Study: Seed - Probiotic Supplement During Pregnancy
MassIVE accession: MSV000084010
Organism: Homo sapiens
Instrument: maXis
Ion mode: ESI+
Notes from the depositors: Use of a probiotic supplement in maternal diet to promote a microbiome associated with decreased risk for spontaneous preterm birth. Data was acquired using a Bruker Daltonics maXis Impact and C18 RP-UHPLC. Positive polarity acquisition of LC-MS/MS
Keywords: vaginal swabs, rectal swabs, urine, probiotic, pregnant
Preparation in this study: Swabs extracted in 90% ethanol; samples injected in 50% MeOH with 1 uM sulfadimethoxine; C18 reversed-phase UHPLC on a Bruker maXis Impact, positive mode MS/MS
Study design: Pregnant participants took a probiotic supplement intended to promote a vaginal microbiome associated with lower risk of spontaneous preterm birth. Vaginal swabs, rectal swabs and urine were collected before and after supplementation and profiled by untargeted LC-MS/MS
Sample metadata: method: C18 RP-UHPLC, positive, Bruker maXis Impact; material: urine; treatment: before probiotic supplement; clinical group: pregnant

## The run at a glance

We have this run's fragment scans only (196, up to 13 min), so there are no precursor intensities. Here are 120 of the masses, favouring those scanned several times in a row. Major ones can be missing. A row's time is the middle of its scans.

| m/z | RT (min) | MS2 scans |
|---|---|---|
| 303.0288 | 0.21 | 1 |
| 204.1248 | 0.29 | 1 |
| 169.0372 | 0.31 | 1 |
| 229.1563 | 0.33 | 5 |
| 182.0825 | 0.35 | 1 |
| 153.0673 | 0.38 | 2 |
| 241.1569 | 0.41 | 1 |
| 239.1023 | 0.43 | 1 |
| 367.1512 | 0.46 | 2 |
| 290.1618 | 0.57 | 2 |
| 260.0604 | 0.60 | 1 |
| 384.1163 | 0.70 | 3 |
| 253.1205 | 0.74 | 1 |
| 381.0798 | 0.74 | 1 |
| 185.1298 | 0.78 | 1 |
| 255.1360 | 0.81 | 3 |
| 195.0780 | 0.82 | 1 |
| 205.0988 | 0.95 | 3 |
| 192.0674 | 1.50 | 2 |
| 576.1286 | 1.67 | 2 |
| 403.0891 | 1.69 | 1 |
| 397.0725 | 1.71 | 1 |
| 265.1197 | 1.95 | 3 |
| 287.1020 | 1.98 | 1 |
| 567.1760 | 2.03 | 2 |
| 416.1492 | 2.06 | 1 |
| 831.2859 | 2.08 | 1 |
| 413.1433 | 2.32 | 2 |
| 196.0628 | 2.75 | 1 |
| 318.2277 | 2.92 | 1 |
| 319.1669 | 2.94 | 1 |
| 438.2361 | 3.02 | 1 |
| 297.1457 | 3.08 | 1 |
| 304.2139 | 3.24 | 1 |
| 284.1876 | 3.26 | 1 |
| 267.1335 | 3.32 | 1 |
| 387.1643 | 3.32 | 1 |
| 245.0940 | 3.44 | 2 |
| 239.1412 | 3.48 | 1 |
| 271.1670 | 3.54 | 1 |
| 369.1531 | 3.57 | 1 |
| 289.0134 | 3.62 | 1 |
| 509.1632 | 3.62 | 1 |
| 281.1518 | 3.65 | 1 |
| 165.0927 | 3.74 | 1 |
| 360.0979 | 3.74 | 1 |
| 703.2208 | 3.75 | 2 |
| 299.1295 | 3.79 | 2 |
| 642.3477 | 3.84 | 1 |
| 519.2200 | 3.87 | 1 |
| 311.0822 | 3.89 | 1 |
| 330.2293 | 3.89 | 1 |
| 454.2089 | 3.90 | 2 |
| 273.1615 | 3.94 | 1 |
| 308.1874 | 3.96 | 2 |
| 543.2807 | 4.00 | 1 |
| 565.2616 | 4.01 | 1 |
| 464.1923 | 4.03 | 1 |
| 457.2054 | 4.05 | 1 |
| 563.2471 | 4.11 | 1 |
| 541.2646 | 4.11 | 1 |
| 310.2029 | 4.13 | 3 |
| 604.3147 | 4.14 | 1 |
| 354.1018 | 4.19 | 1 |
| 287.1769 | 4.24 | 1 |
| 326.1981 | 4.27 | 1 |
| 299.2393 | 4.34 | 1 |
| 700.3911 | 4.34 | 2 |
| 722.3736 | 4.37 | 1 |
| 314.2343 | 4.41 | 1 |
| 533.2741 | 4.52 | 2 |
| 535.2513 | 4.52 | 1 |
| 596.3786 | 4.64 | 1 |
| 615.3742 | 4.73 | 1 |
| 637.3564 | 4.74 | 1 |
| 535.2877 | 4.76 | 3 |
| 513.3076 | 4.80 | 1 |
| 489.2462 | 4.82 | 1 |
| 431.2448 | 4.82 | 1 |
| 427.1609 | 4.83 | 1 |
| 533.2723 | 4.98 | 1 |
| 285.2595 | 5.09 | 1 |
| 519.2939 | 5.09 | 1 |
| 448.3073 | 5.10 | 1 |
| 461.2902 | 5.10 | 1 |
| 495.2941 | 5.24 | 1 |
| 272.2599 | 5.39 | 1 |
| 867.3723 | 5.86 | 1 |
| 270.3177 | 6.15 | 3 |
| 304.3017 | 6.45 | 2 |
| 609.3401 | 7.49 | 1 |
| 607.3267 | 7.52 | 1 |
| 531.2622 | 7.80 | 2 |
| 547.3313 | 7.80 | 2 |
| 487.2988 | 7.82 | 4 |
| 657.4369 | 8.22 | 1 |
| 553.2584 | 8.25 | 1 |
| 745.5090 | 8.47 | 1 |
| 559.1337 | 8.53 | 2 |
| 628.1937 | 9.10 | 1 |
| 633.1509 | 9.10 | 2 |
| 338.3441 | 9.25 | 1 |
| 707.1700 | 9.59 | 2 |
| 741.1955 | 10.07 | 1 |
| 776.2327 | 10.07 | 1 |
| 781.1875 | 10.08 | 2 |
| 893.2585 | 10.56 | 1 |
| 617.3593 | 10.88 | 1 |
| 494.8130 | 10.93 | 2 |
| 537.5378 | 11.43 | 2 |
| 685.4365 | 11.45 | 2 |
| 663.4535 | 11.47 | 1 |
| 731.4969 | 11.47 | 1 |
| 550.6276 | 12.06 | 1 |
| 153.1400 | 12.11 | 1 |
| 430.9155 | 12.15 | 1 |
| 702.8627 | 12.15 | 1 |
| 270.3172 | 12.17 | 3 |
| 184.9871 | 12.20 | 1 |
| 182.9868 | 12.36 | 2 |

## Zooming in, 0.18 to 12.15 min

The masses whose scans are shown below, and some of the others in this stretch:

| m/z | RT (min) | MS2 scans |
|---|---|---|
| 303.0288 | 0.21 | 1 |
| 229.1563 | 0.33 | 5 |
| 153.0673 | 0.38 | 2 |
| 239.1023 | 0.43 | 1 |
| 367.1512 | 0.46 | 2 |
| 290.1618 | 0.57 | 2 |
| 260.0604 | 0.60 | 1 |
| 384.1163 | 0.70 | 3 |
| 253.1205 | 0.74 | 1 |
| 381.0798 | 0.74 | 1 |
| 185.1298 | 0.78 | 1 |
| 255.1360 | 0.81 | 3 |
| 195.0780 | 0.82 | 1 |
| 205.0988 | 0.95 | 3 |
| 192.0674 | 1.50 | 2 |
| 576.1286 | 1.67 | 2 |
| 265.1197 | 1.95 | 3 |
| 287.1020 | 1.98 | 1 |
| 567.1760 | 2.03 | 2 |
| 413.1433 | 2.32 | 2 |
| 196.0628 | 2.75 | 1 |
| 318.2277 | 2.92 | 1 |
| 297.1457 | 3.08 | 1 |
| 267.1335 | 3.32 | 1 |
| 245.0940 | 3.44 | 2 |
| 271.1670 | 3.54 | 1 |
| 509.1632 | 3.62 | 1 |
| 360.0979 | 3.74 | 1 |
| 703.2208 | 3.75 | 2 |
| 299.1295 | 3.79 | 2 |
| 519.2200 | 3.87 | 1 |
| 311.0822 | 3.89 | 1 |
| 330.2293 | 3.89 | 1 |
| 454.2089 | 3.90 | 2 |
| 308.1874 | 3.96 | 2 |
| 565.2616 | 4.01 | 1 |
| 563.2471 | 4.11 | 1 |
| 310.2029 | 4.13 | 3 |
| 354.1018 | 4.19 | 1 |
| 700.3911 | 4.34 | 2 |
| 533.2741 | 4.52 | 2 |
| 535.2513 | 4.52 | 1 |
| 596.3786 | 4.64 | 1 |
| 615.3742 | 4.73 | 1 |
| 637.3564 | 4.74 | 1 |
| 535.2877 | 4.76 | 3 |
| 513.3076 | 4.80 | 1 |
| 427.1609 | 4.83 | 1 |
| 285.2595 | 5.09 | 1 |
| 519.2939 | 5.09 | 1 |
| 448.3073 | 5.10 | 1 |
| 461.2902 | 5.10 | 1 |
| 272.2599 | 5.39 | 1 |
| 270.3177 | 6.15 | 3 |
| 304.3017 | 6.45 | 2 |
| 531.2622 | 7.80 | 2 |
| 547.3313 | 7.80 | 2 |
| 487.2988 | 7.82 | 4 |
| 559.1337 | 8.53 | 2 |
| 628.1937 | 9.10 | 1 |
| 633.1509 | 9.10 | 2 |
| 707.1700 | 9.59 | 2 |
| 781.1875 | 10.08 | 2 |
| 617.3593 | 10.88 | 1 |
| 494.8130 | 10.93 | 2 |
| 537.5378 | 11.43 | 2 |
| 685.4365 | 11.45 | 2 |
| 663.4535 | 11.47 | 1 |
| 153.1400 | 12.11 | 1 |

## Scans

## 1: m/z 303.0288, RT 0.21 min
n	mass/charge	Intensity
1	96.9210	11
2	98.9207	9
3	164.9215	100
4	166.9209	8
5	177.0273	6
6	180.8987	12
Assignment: Reads as inorganic or metal-containing ion. (p = 0.80)

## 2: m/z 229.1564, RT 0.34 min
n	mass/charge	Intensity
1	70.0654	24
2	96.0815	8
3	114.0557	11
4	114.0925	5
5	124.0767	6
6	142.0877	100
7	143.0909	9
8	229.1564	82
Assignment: Tentatively Tmap, CC(C(=O)N1CCCC1C(=O)[O-])[N+](C)(C)C (C11H21N2O3, [M]+). (p = 0.68).
Peak assignments:
- m/z 70.0654 C4H8N+ loss of C7H13NO3
- m/z 96.0815 C6H10N+ loss of C5H11NO3
- m/z 114.0557 C5H8NO2+ loss of C6H13NO
- m/z 114.0925 C6H12NO+ loss of C5H9NO2
- m/z 124.0767 C7H10NO+ loss of C4H11NO2
- m/z 142.0877 C7H12NO2+ loss of C4H9NO
- m/z 229.1564 C11H21N2O3+ precursor
Chance of each structure:
- Tmap, CC(C(=O)N1CCCC1C(=O)[O-])[N+](C)(C)C as [M]+: 0.68
- C[N+](C)(C)CCC(=O)N1CCCC1C(=O)O as [M]+ (in silico): 0.03
- none of these: 0.29

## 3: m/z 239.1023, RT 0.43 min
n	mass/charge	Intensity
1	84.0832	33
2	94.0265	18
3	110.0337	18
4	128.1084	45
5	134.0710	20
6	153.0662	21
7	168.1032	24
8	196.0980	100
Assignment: Likely formula C9H16N2O4 ([M+Na]+, ion C9H16N2NaO4+). This scan alone may not settle the call. (p = 0.84).
Peak assignments:
- m/z 94.0265 C3H5NNaO+ loss of C6H11NO3
- m/z 128.1084 C7H14NO+ loss of C2H2NNaO3
- m/z 153.0662 C7H9N2O2+
- m/z 168.1032 C9H14NO2+ loss of H2NNaO2
Chance of each structure for C9H16N2O4 [M+Na]+:
- N-acetyltheanine, CCNC(=O)CCC(NC(C)=O)C(=O)O: 0.14
- none of these: 0.86

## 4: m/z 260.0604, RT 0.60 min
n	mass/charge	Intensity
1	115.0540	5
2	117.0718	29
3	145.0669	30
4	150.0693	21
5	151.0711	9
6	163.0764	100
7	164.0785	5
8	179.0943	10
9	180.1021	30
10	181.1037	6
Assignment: Best ion formula, uncertain: C10H14NO5S+. (p = 0.79).
Peak assignments:
- m/z 115.0540 C9H7+
- m/z 150.0693 C9H10O2+•
- m/z 163.0764 C10H11O2+ loss of H3NO3S
- m/z 179.0943 C10H13NO2+•
- m/z 180.1021 C10H14NO2+ loss of SO3

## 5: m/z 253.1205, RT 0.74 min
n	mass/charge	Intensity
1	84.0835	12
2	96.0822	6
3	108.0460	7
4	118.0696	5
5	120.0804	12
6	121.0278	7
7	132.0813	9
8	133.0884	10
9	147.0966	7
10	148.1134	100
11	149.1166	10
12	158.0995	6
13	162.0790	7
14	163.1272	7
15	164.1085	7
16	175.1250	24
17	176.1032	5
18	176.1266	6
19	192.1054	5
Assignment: Best ion formula, uncertain: C12H17N2O4+. This scan alone may not settle the call. (p = 0.75).
Peak assignments:
- m/z 96.0822 C6H10N+ loss of C6H7NO4
- m/z 108.0460 C6H6NO+ loss of C6H11NO3
- m/z 132.0813 C9H10N+ loss of C3H7NO4
- m/z 148.1134 C10H14N+ loss of C2H3NO4
- m/z 164.1085 C10H14NO+ loss of C2H3NO3
- m/z 175.1250 C11H15N2+ loss of CH2O4

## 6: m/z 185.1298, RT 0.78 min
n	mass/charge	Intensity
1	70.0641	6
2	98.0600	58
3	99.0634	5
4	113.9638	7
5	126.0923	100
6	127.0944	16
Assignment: [M+H]+ of C9H16N2O2, probably N-[3-(2-oxopyrrolidin-1-yl)propyl]acetamide, CC(=O)NCCCN1CCCC1=O. (p = 0.75).
Peak assignments:
- m/z 98.0600 C5H8NO+ loss of C4H9NO
- m/z 126.0923 C7H12NO+ from *CCCN1CCCC1=O
Chance of each structure for C9H16N2O2 [M+H]+:
- N-[3-(2-oxopyrrolidin-1-yl)propyl]acetamide, CC(=O)NCCCN1CCCC1=O: 0.75
- none of these: 0.25

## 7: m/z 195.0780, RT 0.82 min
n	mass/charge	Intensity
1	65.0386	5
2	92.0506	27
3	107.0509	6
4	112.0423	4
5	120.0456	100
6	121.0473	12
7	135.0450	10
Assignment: [M+H]+ of C9H10N2O3, probably 4-Aminohippuric acid, Nc1ccc(C(=O)NCC(=O)O)cc1. (p = 0.82).
Peak assignments:
- m/z 65.0386 C5H5+ loss of C4H6N2O3
- m/z 92.0506 C6H6N+ from *c1ccc(N)cc1
- m/z 107.0509 C7H7O+ loss of C2H4N2O2
- m/z 120.0456 C7H6NO+ from *C(=O)c1ccc(N)cc1
- m/z 135.0450 C8H7O2+ loss of CH4N2O
Chance of each structure for C9H10N2O3 [M+H]+:
- 4-Aminohippuric acid, Nc1ccc(C(=O)NCC(=O)O)cc1: 0.82
- none of these: 0.18

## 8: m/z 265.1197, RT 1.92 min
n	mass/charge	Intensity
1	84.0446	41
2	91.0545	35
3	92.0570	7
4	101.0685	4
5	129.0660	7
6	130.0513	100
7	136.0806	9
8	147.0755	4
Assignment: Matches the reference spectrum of Phenylacetylglutamine. Formula C13H16N2O4, ion [M+H]+, structure NC(=O)CCC(NC(=O)Cc1ccccc1)C(=O)O.
Peak assignments:
- m/z 84.0446 C4H6NO+ loss of C9H11NO3
- m/z 91.0545 C7H7+ benzyl/tropylium
- m/z 129.0660 C5H9N2O2+ loss of C8H8O2
- m/z 130.0513 C5H8NO3+ from *C(CCC(N)=O)C(=O)O

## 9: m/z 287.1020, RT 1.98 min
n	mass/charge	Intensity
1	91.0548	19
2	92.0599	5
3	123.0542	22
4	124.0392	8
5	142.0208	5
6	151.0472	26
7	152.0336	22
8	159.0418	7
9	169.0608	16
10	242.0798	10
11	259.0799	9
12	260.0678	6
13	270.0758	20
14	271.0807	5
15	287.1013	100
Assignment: Appears at about the same time as scan 8, and together they fit one molecule, C13H16N2O4, as [M+H]+ there and [M+Na]+ here. C13H16N2O4, seen as [M+Na]+; assigned to Phenylacetylglutamine, NC(=O)CCC(NC(=O)Cc1ccccc1)C(=O)O. (p = 0.94).
Peak assignments:
- m/z 91.0548 C7H7+ benzyl/tropylium
- m/z 123.0542 C4H8N2NaO+ loss of C9H8O3
- m/z 124.0392 C6H6NO2+ loss of C7H10NNaO2
- m/z 152.0336 C5H7NNaO3+ loss of C8H9NO
- m/z 242.0798 C12H13NNaO3+ loss of CH3NO
- m/z 270.0758 C13H13NNaO4+ loss of NH3
- m/z 287.1013 C13H16N2NaO4+ precursor
Chance of each structure for C13H16N2O4 [M+Na]+:
- Phenylacetylglutamine, NC(=O)CCC(NC(=O)Cc1ccccc1)C(=O)O: 0.94
- none of these: 0.06

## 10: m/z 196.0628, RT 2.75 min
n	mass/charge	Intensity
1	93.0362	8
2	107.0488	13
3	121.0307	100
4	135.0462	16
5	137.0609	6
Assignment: Composition C9H10NO4+; not identified further. This scan alone may not settle the call. Much of the strong signal is not assigned to this ion.

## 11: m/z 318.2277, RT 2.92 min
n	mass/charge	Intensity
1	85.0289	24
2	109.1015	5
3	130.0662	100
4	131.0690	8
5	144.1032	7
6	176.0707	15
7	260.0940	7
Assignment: Low-mass fragments fit 130.0662 C9H8N+, 85.0289 C4H5O2+. Possible markers: 130.0662 (indole methylene). Formula candidates: C20H32NS+, score 0.09. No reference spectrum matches.

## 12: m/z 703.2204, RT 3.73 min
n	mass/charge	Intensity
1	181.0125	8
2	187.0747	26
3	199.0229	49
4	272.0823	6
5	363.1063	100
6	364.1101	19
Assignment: Formula candidates: C39H36NaO11+, score 0.25. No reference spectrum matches.

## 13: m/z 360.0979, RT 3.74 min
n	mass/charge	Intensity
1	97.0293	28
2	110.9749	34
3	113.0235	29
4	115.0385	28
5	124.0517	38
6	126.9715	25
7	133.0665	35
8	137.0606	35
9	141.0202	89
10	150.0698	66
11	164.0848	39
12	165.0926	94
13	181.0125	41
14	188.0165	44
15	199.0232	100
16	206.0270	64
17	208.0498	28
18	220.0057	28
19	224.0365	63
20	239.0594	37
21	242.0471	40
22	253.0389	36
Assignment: Low-mass fragments fit 141.0202 C6H5O4+, 113.0235 C5H5O3+. No formula scored well. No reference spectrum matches.

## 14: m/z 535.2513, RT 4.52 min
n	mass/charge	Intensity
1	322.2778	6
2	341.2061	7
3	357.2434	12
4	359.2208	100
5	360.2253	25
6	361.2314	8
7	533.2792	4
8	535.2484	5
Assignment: Likely formula C26H40O10 ([M+Na]+, ion C26H40NaO10+). (p = 0.74).
Peak assignments:
- m/z 359.2208 C20H32NaO4+ loss of C6H8O6

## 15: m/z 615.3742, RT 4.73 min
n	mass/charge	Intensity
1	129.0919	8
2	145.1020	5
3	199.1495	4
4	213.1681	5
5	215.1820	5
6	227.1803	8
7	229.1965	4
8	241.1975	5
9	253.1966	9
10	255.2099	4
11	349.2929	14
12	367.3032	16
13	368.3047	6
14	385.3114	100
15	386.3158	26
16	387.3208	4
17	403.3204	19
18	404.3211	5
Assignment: Likely formula C32H54O11 ([M+H]+, ion C32H55O11+). (p = 0.93). Class: Steroids and steroid derivatives.
Peak assignments:
- m/z 129.0919 C7H13O2+
- m/z 145.1020 C11H13+
- m/z 199.1495 C15H19+
- m/z 215.1820 C16H23+
- m/z 227.1803 C17H23+
- m/z 229.1965 C17H25+
- m/z 241.1975 C18H25+
- m/z 253.1966 C19H25+
- m/z 385.3114 C26H41O2+

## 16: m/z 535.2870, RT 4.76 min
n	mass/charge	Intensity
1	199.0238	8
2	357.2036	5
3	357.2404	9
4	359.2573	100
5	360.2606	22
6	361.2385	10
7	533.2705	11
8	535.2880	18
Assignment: Likely formula C27H44O9 ([M+Na]+, ion C27H44NaO9+). (p = 0.97).
Peak assignments:
- m/z 357.2404 C21H34NaO3+ loss of C6H10O6
- m/z 359.2573 C21H36NaO3+ loss of C6H8O6
- m/z 535.2880 C27H44NaO9+ precursor
Chance of each structure for C27H44O9 [M+Na]+:
- Pregnanetriol 3a-O-b-glucuronide, CC(O)C1(O)CCC2C3CCC4CC(OC5OC(C(=O)O)C(O)C(O)C5O)CCC4(C)C3CCC21C: 0.09
- CC(O)C1CCC2C3CC(O)C4CC(OC5OC(C(=O)O)C(O)C(O)C5O)CCC4(C)C3CCC12C: 0.04
- none of these: 0.87

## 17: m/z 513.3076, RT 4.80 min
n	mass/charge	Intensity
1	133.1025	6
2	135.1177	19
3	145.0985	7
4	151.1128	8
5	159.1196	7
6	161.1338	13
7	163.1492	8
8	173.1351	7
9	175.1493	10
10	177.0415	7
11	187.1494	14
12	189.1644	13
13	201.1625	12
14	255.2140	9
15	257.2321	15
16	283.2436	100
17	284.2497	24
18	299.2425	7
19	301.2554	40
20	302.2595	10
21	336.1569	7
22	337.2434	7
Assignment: Elutes with scan 16, and together they fit one molecule, C27H44O9, as [M+Na]+ there and [M+H]+ here. That would make the ion C27H45O9+.
Peak assignments:
- m/z 133.1025 C10H13+
- m/z 135.1177 C10H15+
- m/z 151.1128 C10H15O+
- m/z 161.1338 C12H17+
- m/z 163.1492 C12H19+
- m/z 175.1493 C13H19+
- m/z 177.0415 C6H9O6+
- m/z 187.1494 C14H19+
- m/z 189.1644 C14H21+
- m/z 255.2140 C19H27+
- m/z 283.2436 C21H31+
- m/z 301.2554 C21H33O+

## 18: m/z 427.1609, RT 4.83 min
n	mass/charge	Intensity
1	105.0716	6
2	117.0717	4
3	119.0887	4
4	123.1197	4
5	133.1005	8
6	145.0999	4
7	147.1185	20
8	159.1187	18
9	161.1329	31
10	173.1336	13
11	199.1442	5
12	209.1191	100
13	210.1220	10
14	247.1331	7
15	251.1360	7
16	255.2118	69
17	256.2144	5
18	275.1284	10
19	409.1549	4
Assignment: Composition C20H27O10+; not identified further. (p = 0.94).
Peak assignments:
- m/z 105.0716 C8H9+
- m/z 117.0717 C9H9+
- m/z 147.1185 C11H15+
- m/z 159.1187 C12H15+
- m/z 161.1329 C12H17+
- m/z 173.1336 C13H17+
- m/z 209.1191 C12H17O3+
- m/z 247.1331 C15H19O3+ loss of C5H8O7
- m/z 275.1284 C16H19O4+ loss of C4H8O6
- m/z 409.1549 C20H25O9+ loss of H2O

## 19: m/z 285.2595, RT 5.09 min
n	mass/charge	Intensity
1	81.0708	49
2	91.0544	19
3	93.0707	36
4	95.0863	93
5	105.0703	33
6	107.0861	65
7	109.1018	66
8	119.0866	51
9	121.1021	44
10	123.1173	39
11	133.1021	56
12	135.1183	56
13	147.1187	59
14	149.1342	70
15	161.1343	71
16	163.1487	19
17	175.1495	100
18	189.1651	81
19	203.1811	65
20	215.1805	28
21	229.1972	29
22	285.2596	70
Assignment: Composition C21H33+; not identified further. (p = 1.00).
Peak assignments:
- m/z 81.0708 C6H9+
- m/z 91.0544 C7H7+ loss of C14H26
- m/z 93.0707 C7H9+ loss of C14H24
- m/z 95.0863 C7H11+ loss of C14H22
- m/z 105.0703 C8H9+ loss of C13H24
- m/z 107.0861 C8H11+ loss of C13H22
- m/z 109.1018 C8H13+ loss of C13H20
- m/z 119.0866 C9H11+ loss of C12H22
- m/z 121.1021 C9H13+ loss of C12H20
- m/z 123.1173 C9H15+ loss of C12H18
- m/z 133.1021 C10H13+ loss of C11H20
- m/z 135.1183 C10H15+ loss of C11H18
- m/z 147.1187 C11H15+ loss of C10H18
- m/z 149.1342 C11H17+ loss of C10H16
- m/z 161.1343 C12H17+ loss of C9H16
- m/z 163.1487 C12H19+ loss of C9H14
- m/z 175.1495 C13H19+ loss of C8H14
- m/z 189.1651 C14H21+ loss of C7H12
- m/z 203.1811 C15H23+ loss of C6H10
- m/z 215.1805 C16H23+ loss of C5H10
- m/z 229.1972 C17H25+ loss of C4H8
- m/z 285.2596 C21H33+ precursor
Chance of each structure:
- pregnanediol, CC(O)C1CCC2C3CCC4CC(O)CCC4(C)C3CCC12C as [M+H-2H2O]+: 0.45
- 5alpha-pregnene-3beta-ol, C=CC1CCC2C3CCC4CC(O)CCC4(C)C3CCC12C as [M+H-H2O]+: 0.04
- none of these: 0.51

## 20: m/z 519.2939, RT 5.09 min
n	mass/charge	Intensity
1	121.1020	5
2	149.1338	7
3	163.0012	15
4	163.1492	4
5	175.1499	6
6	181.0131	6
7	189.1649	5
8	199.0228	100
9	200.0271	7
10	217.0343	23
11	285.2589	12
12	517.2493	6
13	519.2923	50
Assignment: Level 3: related to the [M+Na]+ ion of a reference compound, CC(CC(=O)O)C1CCC2C3C(O)CC4CC(OC5OC(C(=O)O)C(O)C(O)C5O)CCC4(C)C3CCC12C, with -C2H2O2 (-58.0055 Da). So [M+Na]+ of C27H44O8. Treat the relationship as a lead only.
Peak assignments:
- m/z 163.0012 C6H4NaO4+
- m/z 163.1492 C12H19+
- m/z 175.1499 C13H19+
- m/z 181.0131 C6H6NaO5+
- m/z 189.1649 C14H21+
- m/z 199.0228 C6H8NaO6+
- m/z 217.0343 C6H10NaO7+
- m/z 519.2923 C27H44NaO8+ precursor

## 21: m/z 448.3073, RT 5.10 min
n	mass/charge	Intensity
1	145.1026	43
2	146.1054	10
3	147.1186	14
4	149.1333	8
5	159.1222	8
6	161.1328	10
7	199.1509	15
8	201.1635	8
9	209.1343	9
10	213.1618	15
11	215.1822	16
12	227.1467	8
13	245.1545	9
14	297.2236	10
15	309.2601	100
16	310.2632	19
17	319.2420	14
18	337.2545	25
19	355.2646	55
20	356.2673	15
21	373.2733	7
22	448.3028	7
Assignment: Composition C26H42NO5+; not identified further. (p = 1.00). Class: Steroids and steroid derivatives.
Peak assignments:
- m/z 145.1026 C11H13+
- m/z 147.1186 C11H15+
- m/z 149.1333 C11H17+
- m/z 161.1328 C12H17+
- m/z 209.1343 C16H17+
- m/z 215.1822 C16H23+
- m/z 245.1545 C16H21O2+
- m/z 297.2236 C21H29O+ loss of C5H13NO4
- m/z 309.2601 C23H33+ loss of C3H9NO5
- m/z 337.2545 C24H33O+
- m/z 355.2646 C24H35O2+ loss of C2H7NO3

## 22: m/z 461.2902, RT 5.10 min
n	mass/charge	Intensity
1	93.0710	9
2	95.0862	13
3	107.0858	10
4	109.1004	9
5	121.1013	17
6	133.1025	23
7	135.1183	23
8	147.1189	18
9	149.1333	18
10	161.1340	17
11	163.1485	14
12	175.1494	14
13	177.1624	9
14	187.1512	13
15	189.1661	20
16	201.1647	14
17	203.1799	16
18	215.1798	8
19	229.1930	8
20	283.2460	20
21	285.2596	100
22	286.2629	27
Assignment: Composition C27H41O6+; not identified further. (p = 1.00). Class: Steroids and steroid derivatives.
Peak assignments:
- m/z 93.0710 C7H9+
- m/z 95.0862 C7H11+
- m/z 107.0858 C8H11+
- m/z 121.1013 C9H13+
- m/z 133.1025 C10H13+
- m/z 135.1183 C10H15+
- m/z 147.1189 C11H15+
- m/z 149.1333 C11H17+
- m/z 161.1340 C12H17+
- m/z 163.1485 C12H19+
- m/z 175.1494 C13H19+
- m/z 189.1661 C14H21+
- m/z 201.1647 C15H21+
- m/z 203.1799 C15H23+
- m/z 215.1798 C16H23+
- m/z 283.2460 C21H31+ loss of C6H10O6
- m/z 285.2596 C21H33+ loss of C6H8O6
Chance of each structure for C27H44O8 [M+H-2H2O]+:
- Pregnanediol glucuronide, CC(O)C1CCC2C3CCC4CC(OC5OC(C(=O)O)C(O)C(O)C5O)CCC4(C)C3CCC12C: 0.27
- none of these: 0.73

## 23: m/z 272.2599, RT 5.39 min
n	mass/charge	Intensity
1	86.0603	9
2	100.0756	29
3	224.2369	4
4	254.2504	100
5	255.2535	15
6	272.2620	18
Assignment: Likely formula C16H33NO2 ([M+H]+, ion C16H34NO2+). (p = 0.81).
Peak assignments:
- m/z 86.0603 C4H8NO+ loss of C12H26O
- m/z 100.0756 C5H10NO+ loss of C11H24O
- m/z 254.2504 C16H32NO+ loss of H2O
- m/z 272.2620 C16H34NO2+ precursor
Chance of each structure for C16H33NO2 [M+H]+:
- CCCCCCCCCCCCN1CCOC(O)C1 (in silico): 0.11
- none of these: 0.89

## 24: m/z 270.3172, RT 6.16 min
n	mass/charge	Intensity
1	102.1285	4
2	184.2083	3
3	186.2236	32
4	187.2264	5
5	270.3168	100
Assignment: Composition C18H40N+; not identified further. (p = 1.00).
Peak assignments:
- m/z 102.1285 C6H16N+ loss of C12H24
- m/z 184.2083 C12H26N+ loss of C6H14
- m/z 186.2236 C12H28N+ loss of C6H12
- m/z 270.3168 C18H40N+ precursor

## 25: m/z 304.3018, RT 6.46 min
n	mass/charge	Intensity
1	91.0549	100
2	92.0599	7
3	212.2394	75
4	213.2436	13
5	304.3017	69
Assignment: Benzododecinium, CCCCCCCCCCCC[N+](C)(C)Cc1ccccc1 or a close isomer (C21H38N, [M]+). (p = 0.96). Class: Benzene and substituted derivatives.
Peak assignments:
- m/z 91.0549 C7H7+
- m/z 212.2394 C14H30N+ loss of C7H8
- m/z 304.3017 C21H38N+ precursor

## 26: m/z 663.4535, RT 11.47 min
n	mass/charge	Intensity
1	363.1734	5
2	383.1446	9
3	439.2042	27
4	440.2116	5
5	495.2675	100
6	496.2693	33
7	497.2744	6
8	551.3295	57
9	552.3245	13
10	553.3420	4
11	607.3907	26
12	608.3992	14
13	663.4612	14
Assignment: Level 2: Tris(2,4-di-tert-butylphenyl)phosphate | C42H63O4P | [M+H]+ | CC(C)(C)c1ccc(OP(=O)(Oc2ccc(C(C)(C)C)cc2C(C)(C)C)Oc2ccc(C(C)(C)C)cc2C(C)(C)C)c(C(C)(C)C)c1.
Peak assignments:
- m/z 383.1446 C22H24O4P+
- m/z 439.2042 C26H32O4P+
- m/z 495.2675 C30H40O4P+ loss of C12H24
- m/z 551.3295 C34H48O4P+ loss of C8H16
- m/z 608.3992 C38H57O4P+•
- m/z 663.4612 C42H64O4P+ precursor

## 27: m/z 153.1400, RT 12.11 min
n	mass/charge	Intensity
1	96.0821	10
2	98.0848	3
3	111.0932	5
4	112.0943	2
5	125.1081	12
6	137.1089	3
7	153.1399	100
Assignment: Composition C9H17N2+; not identified further. (p = 1.00). Class: Azepanes.
Peak assignments:
- m/z 96.0821 C6H10N+ loss of C3H7N
- m/z 111.0932 C6H11N2+ loss of C3H6
- m/z 125.1081 C7H13N2+ loss of C2H4
- m/z 137.1089 C8H13N2+ loss of CH4
- m/z 153.1399 C9H17N2+ precursor

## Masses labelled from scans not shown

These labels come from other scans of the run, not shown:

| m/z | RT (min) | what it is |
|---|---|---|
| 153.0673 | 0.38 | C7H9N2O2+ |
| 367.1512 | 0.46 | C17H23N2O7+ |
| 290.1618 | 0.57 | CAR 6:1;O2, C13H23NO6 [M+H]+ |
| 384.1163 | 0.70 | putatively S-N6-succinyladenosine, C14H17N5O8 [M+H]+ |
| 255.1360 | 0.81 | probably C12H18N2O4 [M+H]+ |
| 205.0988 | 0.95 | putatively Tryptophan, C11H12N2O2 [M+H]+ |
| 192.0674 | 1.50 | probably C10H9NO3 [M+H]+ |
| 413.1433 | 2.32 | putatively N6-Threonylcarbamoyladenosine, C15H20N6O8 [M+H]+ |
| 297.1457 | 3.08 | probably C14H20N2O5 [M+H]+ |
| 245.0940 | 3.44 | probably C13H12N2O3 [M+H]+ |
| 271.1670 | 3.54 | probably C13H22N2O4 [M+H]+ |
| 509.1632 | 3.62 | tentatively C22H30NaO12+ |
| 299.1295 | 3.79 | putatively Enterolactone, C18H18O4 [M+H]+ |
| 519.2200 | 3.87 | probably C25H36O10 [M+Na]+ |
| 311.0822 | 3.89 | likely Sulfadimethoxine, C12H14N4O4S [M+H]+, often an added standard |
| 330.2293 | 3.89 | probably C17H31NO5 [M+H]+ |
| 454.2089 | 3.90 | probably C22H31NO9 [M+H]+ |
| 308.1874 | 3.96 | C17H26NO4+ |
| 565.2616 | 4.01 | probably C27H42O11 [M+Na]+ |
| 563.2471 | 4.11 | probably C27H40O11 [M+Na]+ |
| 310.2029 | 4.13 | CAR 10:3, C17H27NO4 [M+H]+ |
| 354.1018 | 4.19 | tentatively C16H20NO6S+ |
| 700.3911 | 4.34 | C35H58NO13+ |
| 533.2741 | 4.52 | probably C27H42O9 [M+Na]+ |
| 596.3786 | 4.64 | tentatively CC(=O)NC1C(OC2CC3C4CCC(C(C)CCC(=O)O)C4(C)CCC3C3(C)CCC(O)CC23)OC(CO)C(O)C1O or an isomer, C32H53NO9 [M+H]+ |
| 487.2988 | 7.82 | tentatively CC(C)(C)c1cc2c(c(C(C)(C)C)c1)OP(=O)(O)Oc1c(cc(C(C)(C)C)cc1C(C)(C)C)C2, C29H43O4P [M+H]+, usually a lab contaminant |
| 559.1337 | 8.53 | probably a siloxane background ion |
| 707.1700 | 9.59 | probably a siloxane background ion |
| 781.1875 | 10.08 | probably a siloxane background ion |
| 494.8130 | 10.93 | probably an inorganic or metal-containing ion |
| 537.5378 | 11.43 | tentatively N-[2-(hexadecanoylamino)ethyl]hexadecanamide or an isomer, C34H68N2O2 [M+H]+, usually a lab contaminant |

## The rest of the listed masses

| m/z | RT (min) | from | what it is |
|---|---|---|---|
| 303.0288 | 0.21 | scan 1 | probably an inorganic or metal-containing ion |
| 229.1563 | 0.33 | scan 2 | tentatively Tmap, C11H21N2O3 [M]+ |
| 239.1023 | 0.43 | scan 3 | probably C9H16N2O4 [M+Na]+ |
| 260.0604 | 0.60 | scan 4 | tentatively C10H14NO5S+ |
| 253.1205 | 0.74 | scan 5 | tentatively C12H17N2O4+ |
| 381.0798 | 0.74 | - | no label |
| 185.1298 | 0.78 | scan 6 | likely N-[3-(2-oxopyrrolidin-1-yl)propyl]acetamide, C9H16N2O2 [M+H]+ |
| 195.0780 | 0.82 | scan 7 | likely 4-Aminohippuric acid, C9H10N2O3 [M+H]+ |
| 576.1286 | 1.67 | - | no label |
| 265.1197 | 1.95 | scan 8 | putatively Phenylacetylglutamine, C13H16N2O4 [M+H]+ |
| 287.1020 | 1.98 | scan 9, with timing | probably [M+Na]+ of the molecule that gives 265.1197 (putatively Phenylacetylglutamine) |
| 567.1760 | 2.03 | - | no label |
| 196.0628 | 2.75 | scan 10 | probably C9H10NO4+ (the spectrum may be mixed) |
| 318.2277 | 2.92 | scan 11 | no label |
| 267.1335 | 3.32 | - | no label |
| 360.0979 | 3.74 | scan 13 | no label |
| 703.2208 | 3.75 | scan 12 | no label |
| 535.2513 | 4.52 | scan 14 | probably C26H40O10 [M+Na]+ |
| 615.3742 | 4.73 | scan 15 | probably C32H54O11 [M+H]+ |
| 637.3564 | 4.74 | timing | probably [M+Na]+ of the molecule that gives 615.3742 (C32H54O11) |
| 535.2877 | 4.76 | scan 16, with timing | probably [M+Na]+ of the molecule that gives 513.3076 (C27H44O9) |
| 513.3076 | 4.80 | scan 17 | probably C27H44O9 [M+H]+ |
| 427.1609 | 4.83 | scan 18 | C20H27O10+ |
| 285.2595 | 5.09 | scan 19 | C21H33+ |
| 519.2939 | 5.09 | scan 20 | probably C27H44O8 [M+Na]+ |
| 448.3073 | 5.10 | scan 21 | C26H42NO5+ |
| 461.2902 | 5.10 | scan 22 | C27H41O6+ |
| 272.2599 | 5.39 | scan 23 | probably C16H33NO2 [M+H]+ |
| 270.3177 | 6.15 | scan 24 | C18H40N+ |
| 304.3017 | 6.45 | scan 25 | Benzododecinium or an isomer, C21H38N [M]+, usually a lab contaminant |
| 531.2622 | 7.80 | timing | probably [M+2Na-H]+ of the molecule that gives 487.2988 (C29H43O4P), usually a lab contaminant |
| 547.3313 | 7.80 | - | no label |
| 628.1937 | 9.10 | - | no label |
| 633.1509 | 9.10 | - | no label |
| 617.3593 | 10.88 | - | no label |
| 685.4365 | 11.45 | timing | probably [M+Na]+ of the molecule that gives 663.4535 (putatively Tris(2,4-di-tert-butylphenyl)phosphate), usually a lab contaminant |
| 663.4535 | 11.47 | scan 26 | putatively Tris(2,4-di-tert-butylphenyl)phosphate, C42H63O4P [M+H]+, usually a lab contaminant |
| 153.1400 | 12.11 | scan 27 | C9H17N2+ |

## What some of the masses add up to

- At 1.95 min, 2 masses probably come from one molecule, putatively Phenylacetylglutamine (C13H16N2O4): 265.1197 [M+H]+ and 287.1020 [M+Na]+.
- At 4.73 min, 2 masses probably come from one molecule, C32H54O11: 615.3742 [M+H]+ and 637.3564 [M+Na]+.
- At 4.80 min, 2 masses probably come from one molecule, C27H44O9: 513.3076 [M+H]+ and 535.2877 [M+Na]+.
- At 7.82 min, 2 masses probably come from one molecule, tentatively CC(C)(C)c1cc2c(c(C(C)(C)C)c1)OP(=O)(O)Oc1c(cc(C(C)(C)C)cc1C(C)(C)C)C2 (C29H43O4P), usually a lab contaminant: 487.2988 [M+H]+ and 531.2622 [M+2Na-H]+.
- At 11.47 min, 2 masses probably come from one molecule, putatively Tris(2,4-di-tert-butylphenyl)phosphate (C42H63O4P), usually a lab contaminant: 663.4535 [M+H]+ and 685.4365 [M+Na]+.